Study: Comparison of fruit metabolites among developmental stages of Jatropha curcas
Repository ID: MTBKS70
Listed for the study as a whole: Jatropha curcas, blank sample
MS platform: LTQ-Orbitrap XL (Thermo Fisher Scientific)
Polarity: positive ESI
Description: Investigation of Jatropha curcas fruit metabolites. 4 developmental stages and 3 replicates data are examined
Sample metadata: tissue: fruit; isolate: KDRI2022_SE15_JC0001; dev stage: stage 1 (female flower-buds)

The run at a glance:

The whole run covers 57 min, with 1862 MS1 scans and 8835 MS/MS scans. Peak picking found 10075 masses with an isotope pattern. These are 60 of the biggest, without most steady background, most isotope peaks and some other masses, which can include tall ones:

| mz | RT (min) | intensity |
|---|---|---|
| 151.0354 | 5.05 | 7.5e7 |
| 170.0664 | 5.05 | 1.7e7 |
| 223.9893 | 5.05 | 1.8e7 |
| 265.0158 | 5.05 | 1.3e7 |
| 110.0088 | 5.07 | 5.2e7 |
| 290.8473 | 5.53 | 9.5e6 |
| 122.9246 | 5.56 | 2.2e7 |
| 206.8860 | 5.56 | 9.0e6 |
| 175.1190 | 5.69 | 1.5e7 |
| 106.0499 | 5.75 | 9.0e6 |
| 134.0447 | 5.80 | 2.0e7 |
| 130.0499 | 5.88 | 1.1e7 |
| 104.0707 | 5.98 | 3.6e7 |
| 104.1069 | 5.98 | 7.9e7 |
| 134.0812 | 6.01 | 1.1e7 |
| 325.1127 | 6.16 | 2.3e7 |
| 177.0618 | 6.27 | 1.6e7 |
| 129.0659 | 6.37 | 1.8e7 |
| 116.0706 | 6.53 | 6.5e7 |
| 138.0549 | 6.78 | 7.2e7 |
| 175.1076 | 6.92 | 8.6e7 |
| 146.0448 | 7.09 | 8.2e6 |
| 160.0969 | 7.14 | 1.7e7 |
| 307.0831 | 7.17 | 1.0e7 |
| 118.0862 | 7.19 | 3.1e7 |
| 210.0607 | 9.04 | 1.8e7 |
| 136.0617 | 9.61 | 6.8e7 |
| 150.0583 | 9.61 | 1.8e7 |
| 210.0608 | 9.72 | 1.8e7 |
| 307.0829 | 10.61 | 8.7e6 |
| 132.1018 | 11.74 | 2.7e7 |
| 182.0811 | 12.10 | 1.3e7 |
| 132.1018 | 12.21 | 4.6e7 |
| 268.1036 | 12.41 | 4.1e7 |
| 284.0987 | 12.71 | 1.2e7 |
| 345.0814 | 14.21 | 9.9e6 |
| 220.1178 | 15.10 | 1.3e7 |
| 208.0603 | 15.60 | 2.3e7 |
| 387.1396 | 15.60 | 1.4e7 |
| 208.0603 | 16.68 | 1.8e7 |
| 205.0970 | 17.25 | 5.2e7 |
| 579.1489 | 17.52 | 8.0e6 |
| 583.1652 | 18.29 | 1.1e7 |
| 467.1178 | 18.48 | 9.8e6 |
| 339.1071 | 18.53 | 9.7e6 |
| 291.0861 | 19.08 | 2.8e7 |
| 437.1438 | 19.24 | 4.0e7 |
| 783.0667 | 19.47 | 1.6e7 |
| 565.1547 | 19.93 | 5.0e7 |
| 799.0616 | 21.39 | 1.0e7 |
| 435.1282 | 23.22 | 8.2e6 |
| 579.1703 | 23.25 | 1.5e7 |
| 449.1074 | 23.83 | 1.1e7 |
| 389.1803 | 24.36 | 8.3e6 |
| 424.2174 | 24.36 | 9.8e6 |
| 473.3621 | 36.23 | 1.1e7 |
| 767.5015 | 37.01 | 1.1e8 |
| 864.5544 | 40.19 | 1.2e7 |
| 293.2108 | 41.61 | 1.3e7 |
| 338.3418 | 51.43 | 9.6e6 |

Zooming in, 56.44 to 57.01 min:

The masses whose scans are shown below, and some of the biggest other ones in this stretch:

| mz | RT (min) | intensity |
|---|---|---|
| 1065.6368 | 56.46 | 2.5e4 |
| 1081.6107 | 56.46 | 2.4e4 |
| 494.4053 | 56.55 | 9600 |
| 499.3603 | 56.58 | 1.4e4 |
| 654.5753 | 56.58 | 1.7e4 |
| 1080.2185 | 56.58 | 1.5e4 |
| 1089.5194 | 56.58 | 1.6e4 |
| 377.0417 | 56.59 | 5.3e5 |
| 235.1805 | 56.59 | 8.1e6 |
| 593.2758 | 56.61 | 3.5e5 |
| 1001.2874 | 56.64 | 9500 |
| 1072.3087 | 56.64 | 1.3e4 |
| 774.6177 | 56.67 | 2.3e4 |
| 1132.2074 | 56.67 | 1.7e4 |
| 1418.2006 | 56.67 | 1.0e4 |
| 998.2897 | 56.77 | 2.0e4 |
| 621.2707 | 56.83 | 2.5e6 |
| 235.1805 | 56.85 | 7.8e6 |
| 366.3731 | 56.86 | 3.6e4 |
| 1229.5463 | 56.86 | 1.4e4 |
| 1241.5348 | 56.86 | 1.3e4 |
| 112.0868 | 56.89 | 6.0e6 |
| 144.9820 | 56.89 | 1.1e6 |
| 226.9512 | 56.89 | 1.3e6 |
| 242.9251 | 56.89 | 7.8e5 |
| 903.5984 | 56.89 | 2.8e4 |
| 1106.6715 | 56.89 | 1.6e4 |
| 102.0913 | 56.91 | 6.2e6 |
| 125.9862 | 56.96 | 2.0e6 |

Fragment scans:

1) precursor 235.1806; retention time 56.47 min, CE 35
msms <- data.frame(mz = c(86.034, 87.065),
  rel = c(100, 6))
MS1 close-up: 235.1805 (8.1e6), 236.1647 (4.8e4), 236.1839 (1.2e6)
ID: Ion formula probably C14H23N2O+. Much of the strong signal is not assigned to this ion.

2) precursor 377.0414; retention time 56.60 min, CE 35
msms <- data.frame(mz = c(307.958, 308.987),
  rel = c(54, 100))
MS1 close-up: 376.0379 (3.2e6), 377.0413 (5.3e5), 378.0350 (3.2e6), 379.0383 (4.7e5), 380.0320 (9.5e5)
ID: Likely inorganic or metal-containing ion. This scan alone may not settle the call.

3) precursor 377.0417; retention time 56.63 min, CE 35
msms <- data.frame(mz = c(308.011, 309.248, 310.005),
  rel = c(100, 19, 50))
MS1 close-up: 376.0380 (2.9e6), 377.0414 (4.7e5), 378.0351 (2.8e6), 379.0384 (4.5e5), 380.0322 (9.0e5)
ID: Likely inorganic or metal-containing ion. This scan alone may not settle the call.

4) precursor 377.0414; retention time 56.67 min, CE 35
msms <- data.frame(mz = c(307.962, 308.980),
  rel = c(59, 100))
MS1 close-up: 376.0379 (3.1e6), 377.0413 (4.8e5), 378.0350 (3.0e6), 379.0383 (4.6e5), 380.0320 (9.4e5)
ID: Likely inorganic or metal-containing ion. This scan alone may not settle the call.

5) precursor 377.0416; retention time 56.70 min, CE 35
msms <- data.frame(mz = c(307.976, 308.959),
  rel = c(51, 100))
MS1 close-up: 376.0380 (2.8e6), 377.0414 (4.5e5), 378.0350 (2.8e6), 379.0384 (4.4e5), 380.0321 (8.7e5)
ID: Likely inorganic or metal-containing ion. This scan alone may not settle the call.

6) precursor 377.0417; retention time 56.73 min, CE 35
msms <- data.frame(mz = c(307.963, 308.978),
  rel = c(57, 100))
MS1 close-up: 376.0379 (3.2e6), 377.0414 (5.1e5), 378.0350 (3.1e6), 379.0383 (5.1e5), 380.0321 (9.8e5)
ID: Likely inorganic or metal-containing ion. This scan alone may not settle the call.

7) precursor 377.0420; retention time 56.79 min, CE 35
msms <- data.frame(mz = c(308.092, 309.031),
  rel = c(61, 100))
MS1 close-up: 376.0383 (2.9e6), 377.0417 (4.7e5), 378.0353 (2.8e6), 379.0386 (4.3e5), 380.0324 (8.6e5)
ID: Likely inorganic or metal-containing ion. This scan alone may not settle the call.

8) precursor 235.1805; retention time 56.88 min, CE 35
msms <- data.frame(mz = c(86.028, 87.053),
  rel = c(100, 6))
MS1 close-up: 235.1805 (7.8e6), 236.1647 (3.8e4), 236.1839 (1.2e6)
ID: Ion formula probably C14H23N2O+. Much of the strong signal is not assigned to this ion.

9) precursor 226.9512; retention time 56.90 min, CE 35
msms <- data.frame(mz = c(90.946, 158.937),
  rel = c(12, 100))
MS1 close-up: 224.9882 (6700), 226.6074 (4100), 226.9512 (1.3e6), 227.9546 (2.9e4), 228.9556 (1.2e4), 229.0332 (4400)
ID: Likely salt cluster ion.

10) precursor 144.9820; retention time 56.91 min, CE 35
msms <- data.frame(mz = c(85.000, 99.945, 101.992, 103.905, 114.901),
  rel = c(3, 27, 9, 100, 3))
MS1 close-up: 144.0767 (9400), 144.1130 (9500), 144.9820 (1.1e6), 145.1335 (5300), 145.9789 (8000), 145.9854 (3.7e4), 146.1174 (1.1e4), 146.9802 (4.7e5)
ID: Likely inorganic or metal-containing ion.

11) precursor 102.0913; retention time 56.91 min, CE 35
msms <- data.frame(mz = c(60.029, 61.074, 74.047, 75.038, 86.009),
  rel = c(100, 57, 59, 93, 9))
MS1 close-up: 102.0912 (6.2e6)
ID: Ion formula probably C5H12NO+. Much of the strong signal is not assigned to this ion.

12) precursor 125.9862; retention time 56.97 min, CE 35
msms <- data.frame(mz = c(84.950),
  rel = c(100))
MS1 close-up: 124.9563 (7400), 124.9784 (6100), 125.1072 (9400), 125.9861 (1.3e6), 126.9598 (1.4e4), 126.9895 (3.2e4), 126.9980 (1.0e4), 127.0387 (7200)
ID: Likely inorganic or metal-containing ion.

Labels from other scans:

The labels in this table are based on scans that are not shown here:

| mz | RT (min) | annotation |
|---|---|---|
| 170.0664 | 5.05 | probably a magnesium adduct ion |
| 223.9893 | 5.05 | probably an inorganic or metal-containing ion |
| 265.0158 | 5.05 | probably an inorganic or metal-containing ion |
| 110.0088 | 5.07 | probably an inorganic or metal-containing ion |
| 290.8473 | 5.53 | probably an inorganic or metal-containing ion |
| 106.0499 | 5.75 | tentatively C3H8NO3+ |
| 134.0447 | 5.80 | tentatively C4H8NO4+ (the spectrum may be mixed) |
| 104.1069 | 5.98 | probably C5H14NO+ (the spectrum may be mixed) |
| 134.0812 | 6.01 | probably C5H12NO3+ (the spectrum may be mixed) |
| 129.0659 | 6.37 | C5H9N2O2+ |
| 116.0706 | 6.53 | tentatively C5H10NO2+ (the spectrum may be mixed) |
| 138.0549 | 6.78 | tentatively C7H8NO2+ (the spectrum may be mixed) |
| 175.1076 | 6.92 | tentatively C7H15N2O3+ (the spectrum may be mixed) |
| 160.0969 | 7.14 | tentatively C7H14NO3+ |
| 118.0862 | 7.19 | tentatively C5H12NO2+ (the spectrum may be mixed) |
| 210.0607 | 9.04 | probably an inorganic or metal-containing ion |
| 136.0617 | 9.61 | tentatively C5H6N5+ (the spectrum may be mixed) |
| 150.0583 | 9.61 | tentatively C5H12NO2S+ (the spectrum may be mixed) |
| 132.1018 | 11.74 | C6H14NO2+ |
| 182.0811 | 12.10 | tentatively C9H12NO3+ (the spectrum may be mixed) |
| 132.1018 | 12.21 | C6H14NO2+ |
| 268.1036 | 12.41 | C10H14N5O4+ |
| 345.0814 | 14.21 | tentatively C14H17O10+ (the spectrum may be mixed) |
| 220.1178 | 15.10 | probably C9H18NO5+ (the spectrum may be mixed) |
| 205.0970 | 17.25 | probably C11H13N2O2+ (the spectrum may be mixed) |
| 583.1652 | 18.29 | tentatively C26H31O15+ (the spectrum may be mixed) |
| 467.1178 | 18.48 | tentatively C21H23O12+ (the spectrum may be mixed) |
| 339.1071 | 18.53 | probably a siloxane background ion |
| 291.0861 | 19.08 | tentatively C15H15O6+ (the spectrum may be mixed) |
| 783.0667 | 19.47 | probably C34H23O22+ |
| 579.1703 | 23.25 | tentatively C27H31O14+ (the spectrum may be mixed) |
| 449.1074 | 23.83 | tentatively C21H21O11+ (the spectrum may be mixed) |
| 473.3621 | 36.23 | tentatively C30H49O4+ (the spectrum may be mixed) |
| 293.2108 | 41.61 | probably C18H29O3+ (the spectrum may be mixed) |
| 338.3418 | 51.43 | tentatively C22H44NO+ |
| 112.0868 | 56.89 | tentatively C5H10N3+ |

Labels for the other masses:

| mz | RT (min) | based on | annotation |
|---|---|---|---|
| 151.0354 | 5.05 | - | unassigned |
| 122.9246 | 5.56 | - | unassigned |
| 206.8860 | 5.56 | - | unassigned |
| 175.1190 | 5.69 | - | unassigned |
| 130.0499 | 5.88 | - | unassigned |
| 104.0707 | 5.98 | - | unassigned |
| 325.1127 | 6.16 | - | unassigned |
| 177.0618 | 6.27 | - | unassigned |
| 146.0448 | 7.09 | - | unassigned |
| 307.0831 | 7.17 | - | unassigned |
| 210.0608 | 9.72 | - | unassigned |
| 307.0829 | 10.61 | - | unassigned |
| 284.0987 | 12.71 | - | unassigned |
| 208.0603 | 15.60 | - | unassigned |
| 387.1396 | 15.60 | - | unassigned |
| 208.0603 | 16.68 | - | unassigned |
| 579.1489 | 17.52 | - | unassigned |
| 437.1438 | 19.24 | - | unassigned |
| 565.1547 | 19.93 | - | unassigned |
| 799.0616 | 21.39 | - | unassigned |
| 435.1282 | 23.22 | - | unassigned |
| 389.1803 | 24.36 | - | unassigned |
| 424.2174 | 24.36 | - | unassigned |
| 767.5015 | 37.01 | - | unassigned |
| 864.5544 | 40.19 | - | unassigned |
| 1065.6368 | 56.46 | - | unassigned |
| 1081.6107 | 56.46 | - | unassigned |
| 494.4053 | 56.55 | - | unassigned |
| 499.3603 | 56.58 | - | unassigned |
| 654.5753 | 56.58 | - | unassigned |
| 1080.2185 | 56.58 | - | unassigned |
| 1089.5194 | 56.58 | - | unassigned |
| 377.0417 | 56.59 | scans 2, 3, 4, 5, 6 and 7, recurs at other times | probably an inorganic or metal-containing ion (perhaps background, or a peak's tail) |
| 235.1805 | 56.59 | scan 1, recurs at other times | tentatively C14H23N2O+ (the spectrum may be mixed) (perhaps background, or a peak's tail) |
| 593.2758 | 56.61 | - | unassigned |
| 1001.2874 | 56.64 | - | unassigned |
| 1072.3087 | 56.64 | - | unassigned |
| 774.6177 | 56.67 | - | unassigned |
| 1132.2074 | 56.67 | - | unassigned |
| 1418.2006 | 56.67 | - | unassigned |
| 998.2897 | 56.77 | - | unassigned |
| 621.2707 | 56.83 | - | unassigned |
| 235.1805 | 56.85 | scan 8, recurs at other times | tentatively C14H23N2O+ (the spectrum may be mixed) (perhaps background, or a peak's tail) |
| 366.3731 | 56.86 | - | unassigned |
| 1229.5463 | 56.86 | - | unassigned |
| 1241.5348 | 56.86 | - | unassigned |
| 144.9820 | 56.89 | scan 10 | probably an inorganic or metal-containing ion |
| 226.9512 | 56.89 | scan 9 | probably a salt cluster ion |
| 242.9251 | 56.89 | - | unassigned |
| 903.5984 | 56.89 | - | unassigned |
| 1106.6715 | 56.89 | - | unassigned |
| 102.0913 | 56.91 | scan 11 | tentatively C5H12NO+ (the spectrum may be mixed) |
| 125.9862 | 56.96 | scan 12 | probably an inorganic or metal-containing ion |